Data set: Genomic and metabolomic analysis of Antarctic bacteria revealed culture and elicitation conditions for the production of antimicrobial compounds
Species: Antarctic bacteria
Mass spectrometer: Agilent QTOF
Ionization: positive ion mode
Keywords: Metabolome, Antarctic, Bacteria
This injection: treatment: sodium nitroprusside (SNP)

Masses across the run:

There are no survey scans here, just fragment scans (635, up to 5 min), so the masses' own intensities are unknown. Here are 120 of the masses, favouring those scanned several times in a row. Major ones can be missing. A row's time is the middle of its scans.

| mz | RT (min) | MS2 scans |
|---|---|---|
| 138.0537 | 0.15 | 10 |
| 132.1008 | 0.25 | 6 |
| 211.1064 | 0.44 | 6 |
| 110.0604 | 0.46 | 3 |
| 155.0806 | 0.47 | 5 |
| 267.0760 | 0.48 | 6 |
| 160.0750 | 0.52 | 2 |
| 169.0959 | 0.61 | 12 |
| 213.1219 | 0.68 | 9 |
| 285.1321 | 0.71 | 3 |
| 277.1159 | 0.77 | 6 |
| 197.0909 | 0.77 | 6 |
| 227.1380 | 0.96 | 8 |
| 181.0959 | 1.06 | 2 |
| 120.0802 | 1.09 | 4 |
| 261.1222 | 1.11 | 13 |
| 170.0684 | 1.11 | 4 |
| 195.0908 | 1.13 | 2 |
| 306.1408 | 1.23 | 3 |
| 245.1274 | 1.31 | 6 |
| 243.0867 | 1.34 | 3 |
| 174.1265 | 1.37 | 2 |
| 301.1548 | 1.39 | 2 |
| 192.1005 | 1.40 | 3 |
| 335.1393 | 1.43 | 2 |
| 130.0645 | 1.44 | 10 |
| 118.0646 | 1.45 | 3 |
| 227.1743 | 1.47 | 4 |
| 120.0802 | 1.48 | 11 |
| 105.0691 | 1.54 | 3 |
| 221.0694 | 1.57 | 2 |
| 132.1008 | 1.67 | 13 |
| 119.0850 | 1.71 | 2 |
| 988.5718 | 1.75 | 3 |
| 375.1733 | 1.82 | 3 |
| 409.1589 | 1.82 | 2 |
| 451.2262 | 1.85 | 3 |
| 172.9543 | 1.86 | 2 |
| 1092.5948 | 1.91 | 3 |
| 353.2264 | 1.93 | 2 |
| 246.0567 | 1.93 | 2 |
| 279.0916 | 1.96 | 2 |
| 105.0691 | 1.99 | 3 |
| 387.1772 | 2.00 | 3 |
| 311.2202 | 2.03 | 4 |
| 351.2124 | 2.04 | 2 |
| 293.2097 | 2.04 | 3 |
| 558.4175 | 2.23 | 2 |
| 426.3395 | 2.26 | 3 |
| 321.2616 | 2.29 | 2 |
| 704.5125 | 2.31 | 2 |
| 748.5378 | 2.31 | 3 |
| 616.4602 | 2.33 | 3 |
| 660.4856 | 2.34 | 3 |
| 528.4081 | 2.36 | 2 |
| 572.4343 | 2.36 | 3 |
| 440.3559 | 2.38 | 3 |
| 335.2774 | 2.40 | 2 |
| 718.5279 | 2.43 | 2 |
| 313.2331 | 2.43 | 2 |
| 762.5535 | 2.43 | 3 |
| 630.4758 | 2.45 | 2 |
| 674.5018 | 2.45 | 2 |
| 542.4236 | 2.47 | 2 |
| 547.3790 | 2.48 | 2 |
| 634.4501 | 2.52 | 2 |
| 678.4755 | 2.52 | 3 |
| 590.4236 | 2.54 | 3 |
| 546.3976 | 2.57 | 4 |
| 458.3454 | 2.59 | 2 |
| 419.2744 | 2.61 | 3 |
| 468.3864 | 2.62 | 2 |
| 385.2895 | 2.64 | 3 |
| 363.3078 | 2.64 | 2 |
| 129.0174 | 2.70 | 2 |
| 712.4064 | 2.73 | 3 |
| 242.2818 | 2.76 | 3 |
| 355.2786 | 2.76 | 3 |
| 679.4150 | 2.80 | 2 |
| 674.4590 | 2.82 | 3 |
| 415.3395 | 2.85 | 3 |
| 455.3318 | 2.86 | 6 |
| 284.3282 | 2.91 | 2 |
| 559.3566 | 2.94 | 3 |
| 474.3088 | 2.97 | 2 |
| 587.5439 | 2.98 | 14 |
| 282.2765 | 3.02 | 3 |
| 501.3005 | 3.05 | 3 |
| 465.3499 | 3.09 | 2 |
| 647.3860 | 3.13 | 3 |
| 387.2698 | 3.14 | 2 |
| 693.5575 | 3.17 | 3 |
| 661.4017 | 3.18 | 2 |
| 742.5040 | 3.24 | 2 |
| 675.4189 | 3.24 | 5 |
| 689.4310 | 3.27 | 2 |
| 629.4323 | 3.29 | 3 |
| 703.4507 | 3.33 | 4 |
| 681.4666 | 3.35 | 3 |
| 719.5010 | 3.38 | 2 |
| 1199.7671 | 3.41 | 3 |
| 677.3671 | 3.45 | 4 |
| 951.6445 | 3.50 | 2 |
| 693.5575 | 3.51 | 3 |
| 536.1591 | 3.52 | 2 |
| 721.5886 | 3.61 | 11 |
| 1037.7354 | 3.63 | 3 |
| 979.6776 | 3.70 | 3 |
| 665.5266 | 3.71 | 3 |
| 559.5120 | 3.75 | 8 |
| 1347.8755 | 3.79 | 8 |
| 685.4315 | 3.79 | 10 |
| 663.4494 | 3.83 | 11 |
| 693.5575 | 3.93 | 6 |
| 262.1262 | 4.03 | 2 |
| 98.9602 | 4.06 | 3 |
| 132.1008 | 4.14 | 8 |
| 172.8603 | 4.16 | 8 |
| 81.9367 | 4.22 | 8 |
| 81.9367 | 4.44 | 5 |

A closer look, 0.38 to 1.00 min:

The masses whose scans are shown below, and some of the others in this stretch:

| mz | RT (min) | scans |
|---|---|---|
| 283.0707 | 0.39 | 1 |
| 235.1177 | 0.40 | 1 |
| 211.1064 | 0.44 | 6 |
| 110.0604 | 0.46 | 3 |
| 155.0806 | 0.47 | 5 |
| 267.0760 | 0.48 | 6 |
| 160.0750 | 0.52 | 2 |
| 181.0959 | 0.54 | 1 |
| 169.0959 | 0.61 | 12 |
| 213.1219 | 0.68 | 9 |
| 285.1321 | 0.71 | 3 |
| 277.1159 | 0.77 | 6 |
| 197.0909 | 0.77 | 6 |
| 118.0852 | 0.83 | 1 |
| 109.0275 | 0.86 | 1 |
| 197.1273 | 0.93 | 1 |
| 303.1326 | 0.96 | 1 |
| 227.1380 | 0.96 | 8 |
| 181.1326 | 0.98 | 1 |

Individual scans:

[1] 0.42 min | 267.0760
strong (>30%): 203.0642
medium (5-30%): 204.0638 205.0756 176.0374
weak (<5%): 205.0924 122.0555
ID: Ion formula probably C10H16N2NaO3S+. A better scan would help confirm this.

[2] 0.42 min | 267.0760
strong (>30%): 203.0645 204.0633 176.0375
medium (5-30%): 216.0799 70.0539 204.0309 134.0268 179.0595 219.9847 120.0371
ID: Ion formula probably C10H16N2NaO3S+. A better scan would help confirm this.
Chance of each structure for C10H16N2O3S [M+Na]+: Cyclo(L-Pro-OMet), C[S+]([O-])CCC1NC(=O)C2CCCN2C1=O 0.26 | not listed 0.74
Peaks: 204.0633 C9H11NNaO3+ (loss of CH5NS) | 179.0595 C7H12N2NaS+ (loss of C3H4O3) | 176.0375 C6H10NO3S+ (loss of C4H6NNa) | 134.0268 C4H8NO2S+

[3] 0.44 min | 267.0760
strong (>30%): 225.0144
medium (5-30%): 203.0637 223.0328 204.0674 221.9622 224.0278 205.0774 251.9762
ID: Ion formula probably C10H16N2NaO3S+. A better scan would help confirm this.

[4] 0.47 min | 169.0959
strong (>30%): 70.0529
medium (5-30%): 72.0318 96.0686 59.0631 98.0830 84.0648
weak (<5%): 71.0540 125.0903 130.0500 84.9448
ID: Ion formula probably C8H13N2O2+. A better scan would help confirm this.

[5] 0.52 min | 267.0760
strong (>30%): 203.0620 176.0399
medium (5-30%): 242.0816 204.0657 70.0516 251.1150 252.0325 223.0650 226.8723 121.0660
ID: Ion formula probably C10H16N2NaO3S+. A better scan would help confirm this.
Chance of each structure for C10H16N2O3S [M+Na]+: Cyclo(L-Pro-OMet), C[S+]([O-])CCC1NC(=O)C2CCCN2C1=O 0.26 | not listed 0.74
Peaks: 203.0620 C9H12N2NaS+ (loss of CH2O2 + H2O) | 121.0660 C8H9O+

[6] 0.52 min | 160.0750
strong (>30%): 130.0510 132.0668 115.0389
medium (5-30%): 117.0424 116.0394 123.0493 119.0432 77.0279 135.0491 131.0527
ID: Likely magnesium adduct ion: MgC9H12O+.

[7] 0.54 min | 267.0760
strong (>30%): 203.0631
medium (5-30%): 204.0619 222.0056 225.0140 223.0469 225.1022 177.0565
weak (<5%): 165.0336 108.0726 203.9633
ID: Ion formula probably C10H16N2NaO3S+. A better scan would help confirm this.

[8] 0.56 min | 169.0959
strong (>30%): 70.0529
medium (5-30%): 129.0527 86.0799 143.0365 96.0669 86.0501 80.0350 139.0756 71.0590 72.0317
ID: Ion formula probably C8H13N2O2+. A better scan would help confirm this.

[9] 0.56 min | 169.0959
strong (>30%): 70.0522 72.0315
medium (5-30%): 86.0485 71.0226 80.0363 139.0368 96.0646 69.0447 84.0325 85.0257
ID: Ion formula probably C8H13N2O2+.
Chance of each structure for C8H12N2O2 [M+H]+: 1-(5-methoxy-1-methylpyrazol-3-yl)cyclopropan-1-ol, COc1cc(C2(O)CC2)nn1C 0.14 | 6-butyl-1,2-dihydropyridazine-3,4-dione, CCCCc1cc(=O)c(=O)[nH][nH]1 0.07 | 6-(2-methylpropyl)-1,2-dihydropyridazine-3,4-dione, CC(C)Cc1cc(=O)c(=O)[nH][nH]1 0.05 | not listed 0.74
Peaks: 71.0226 C2H3N2O+ (loss of C6H10O) | 69.0447 C3H5N2+

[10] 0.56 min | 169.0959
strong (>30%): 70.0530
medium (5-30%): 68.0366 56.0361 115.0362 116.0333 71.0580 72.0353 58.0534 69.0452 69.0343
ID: Ion formula probably C8H13N2O2+. A better scan would help confirm this.
Peaks: 69.0452 C3H5N2+ | 69.0343 C4H5O+

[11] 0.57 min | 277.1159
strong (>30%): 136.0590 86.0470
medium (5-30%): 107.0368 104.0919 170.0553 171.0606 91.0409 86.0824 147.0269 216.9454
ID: C14H17N2O4+; most likely C14H16N2O4 as [M+H]+. No structure assigned. A better scan would help confirm this.
Chance of each structure for C14H16N2O4 [M+H]+: cyclo(3-Hydroxy-Pro-Tyr), O=C1NC(Cc2ccc(O)cc2)C(=O)N2CC(O)CC12 0.22 | not listed 0.78
Peaks: 136.0590 C4H10NO4+

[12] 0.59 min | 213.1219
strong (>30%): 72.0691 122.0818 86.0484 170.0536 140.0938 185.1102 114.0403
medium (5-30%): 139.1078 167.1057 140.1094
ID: C10H17N2O3+; most likely C10H16N2O3 as [M+H]+. No structure assigned. Class: Carboxylic acids and derivatives. A better scan would help confirm this.
Chance of each structure for C10H16N2O3 [M+H]+: CC(C)C1NC(=O)C2CC(O)CN2C1=O 0.43 | CC(C)C1NC(=O)C2C(O)CCN2C1=O 0.06 | not listed 0.51
Peaks: 122.0818 C4H12NO3+ (loss of C6H5N)

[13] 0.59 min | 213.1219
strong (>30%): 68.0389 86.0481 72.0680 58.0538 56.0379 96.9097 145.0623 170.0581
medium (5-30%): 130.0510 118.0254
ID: Ion formula probably C10H17N2O3+. A better scan would help confirm this. Much of the strong signal is not assigned to this ion.

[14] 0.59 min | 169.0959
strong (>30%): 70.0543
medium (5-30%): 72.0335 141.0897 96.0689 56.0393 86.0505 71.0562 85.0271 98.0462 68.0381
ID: Ion formula probably C8H13N2O2+. A better scan would help confirm this. Much of the strong signal is not assigned to this ion.

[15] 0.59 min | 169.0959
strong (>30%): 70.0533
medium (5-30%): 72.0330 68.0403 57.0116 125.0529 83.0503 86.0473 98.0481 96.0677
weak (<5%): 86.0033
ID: Ion formula probably C8H13N2O2+. A better scan would help confirm this.
Peaks: 83.0503 C5H7O+ (loss of C3H6N2O)

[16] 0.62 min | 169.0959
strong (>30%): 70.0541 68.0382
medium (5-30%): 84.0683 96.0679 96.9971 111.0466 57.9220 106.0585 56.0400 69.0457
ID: Ion formula probably C8H13N2O2+. A better scan would help confirm this. Much of the strong signal is not assigned to this ion.

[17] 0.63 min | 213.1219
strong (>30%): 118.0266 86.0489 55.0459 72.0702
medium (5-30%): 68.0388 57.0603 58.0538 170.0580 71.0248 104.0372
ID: Ion formula probably C10H17N2O3+. A better scan would help confirm this. Much of the strong signal is not assigned to this ion.

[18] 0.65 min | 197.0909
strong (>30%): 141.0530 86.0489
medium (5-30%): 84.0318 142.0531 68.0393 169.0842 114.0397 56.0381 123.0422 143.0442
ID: C9H13N2O3+; most likely C9H12N2O3 as [M+H]+. No structure assigned. A better scan would help confirm this.
Peaks: 143.0442 C5H7N2O3+ (loss of C4H6) | 141.0530 C7H9O3+ (loss of C2H4N2) | 123.0422 C7H7O2+ (loss of C2H6N2O)

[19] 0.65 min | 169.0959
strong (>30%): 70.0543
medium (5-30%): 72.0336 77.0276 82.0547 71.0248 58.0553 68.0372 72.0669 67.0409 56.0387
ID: Ion formula probably C8H13N2O2+. A better scan would help confirm this. Much of the strong signal is not assigned to this ion.

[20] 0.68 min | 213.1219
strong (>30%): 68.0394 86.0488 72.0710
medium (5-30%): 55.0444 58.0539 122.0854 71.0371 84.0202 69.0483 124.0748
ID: Ion formula probably C10H17N2O3+. A better scan would help confirm this. Much of the strong signal is not assigned to this ion.

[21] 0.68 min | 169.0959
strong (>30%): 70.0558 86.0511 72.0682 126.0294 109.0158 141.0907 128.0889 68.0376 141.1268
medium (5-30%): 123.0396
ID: Ion formula probably C8H13N2O2+.

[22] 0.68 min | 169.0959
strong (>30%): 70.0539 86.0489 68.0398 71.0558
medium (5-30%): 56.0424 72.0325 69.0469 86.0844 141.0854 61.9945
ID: Ion formula probably C8H13N2O2+. A better scan would help confirm this.

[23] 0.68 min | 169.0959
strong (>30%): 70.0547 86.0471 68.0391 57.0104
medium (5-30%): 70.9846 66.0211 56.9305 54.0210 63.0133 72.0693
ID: Ion formula probably C8H13N2O2+. A better scan would help confirm this. Much of the strong signal is not assigned to this ion.

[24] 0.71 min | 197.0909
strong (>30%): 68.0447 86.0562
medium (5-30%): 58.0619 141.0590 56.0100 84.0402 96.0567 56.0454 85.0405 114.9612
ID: The ion is C9H13N2O3+. A better scan would help confirm this. Much of the strong signal is not assigned to this ion.

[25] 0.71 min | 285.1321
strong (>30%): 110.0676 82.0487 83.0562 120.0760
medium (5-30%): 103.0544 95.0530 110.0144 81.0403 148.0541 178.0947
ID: Ion formula probably C15H17N4O2+. Much of the strong signal is not assigned to this ion.

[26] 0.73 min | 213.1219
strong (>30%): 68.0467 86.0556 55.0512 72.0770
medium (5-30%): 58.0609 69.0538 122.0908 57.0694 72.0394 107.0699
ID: The ion is C10H17N2O3+. A better scan would help confirm this. Much of the strong signal is not assigned to this ion.

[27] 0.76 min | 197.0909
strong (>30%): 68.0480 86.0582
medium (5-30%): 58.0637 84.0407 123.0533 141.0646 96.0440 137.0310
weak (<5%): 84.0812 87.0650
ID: C9H13N2O3+; most likely C9H12N2O3 as [M+H]+. No structure assigned.
Chance of each structure for C9H12N2O3 [M+H]+: C=CCN1C(=O)N2CCCC2(O)C1=O 0.04 | C=CCN1C(=O)C2CC(O)CN2C1=O (in silico) 0.03 | C=CC1NC(=O)C2CC(O)CN2C1=O (in silico) 0.03 | O=C1C2CC(O)CN2C(=O)N1C1CC1 (in silico) 0.03 | not listed 0.87
Peaks: 141.0646 C6H9N2O2+ (loss of C3H4O) | 123.0533 C6H7N2O+ (loss of C3H6O2) | 96.0440 C5H6NO+ | 86.0582 C4H8NO+ | 84.0812 C5H10N+ | 68.0480 C4H6N+ | 58.0637 C3H8N+

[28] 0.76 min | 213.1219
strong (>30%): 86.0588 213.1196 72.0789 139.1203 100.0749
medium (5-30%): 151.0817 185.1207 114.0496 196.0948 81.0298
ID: Mass differences fit NH3 to 196.0948. Fragments with one fitting formula: 86.0588 C4H8NO+.

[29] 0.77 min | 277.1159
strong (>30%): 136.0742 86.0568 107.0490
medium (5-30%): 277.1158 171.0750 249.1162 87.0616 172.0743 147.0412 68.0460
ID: [M+H]+ of C14H16N2O4; a weak lead is cyclo(3-Hydroxy-Pro-Tyr), O=C1NC(Cc2ccc(O)cc2)C(=O)N2CC(O)CC12 or something close to it. Class: Carboxylic acids and derivatives.
Peaks: 277.1158 C14H17N2O4+ (precursor) | 172.0743 C11H10NO+ | 171.0750 C7H11N2O3+ | 147.0412 C4H7N2O4+ | 136.0742 C8H10NO+ | 107.0490 C7H7O+

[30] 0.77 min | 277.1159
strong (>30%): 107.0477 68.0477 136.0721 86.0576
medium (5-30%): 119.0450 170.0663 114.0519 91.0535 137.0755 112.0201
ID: [M+H]+ of C14H16N2O4; probably cyclo(3-Hydroxy-Pro-Tyr), O=C1NC(Cc2ccc(O)cc2)C(=O)N2CC(O)CC12 or a near isomer.
Peaks: 119.0450 C3H7N2O3+ | 107.0477 C7H7O+ | 91.0535 C7H7+ | 68.0477 C4H6N+

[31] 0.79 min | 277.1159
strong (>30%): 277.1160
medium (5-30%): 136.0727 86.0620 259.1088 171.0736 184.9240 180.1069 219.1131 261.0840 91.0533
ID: Ion formula probably C14H17N2O4+. A better scan would help confirm this.

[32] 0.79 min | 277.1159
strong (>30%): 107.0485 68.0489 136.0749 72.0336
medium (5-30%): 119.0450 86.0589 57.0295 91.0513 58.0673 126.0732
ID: Ion formula probably C14H17N2O4+.
Chance of each structure for C14H16N2O4 [M+H]+: cyclo(3-Hydroxy-Pro-Tyr), O=C1NC(Cc2ccc(O)cc2)C(=O)N2CC(O)CC12 0.31 | not listed 0.69
Peaks: 136.0749 C8H10NO+ | 119.0450 C3H7N2O3+ | 107.0485 C7H7O+ | 91.0513 C2H7N2O2+ | 86.0589 C4H8NO+ | 68.0489 C4H6N+

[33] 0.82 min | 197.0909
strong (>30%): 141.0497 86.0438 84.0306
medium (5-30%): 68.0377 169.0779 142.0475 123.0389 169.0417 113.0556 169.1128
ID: The ion is C9H13N2O3+. A better scan would help confirm this.

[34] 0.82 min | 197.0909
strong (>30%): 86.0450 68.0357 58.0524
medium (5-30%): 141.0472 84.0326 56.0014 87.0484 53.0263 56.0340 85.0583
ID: The ion is C9H13N2O3+. A better scan would help confirm this.
Chance of each structure: CC=C1NC(=O)C2CC(O)CN2C1=O as [M+H]+ (in silico) 0.10 | O=C1NC(CCO)C(=O)N2CC(O)CC12 as [M+H-H2O]+ 0.05 | not listed 0.85

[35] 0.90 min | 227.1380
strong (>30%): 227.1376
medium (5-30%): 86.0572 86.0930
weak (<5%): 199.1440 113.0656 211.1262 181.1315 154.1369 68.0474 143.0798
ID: The ion is C11H19N2O3+. A better scan would help confirm this.

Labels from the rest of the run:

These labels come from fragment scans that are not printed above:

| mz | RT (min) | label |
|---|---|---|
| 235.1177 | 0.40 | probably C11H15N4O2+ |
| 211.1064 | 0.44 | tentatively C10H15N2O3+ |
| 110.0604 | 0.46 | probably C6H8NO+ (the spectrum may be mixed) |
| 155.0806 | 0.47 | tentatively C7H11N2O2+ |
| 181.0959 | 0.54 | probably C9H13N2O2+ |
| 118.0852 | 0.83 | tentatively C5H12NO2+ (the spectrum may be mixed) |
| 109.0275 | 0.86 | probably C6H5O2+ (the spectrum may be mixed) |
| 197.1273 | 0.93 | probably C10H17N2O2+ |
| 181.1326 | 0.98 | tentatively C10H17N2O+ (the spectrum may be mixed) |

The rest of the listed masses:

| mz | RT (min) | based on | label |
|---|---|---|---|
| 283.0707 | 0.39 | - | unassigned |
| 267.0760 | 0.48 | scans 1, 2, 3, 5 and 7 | tentatively C10H16N2NaO3S+ |
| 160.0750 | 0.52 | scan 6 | probably a magnesium adduct ion |
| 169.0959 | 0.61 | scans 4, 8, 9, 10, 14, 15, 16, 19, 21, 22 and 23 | tentatively C8H13N2O2+ |
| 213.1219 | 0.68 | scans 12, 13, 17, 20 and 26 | probably C10H16N2O3 [M+H]+ |
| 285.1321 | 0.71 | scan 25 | tentatively C15H17N4O2+ (the spectrum may be mixed) |
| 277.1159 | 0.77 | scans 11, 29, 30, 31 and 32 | likely cyclo(3-Hydroxy-Pro-Tyr) or an isomer, C14H16N2O4 [M+H]+ |
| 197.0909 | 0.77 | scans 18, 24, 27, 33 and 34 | probably C9H12N2O3 [M+H]+ |
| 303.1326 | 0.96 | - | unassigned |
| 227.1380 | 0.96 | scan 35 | probably C11H19N2O3+ |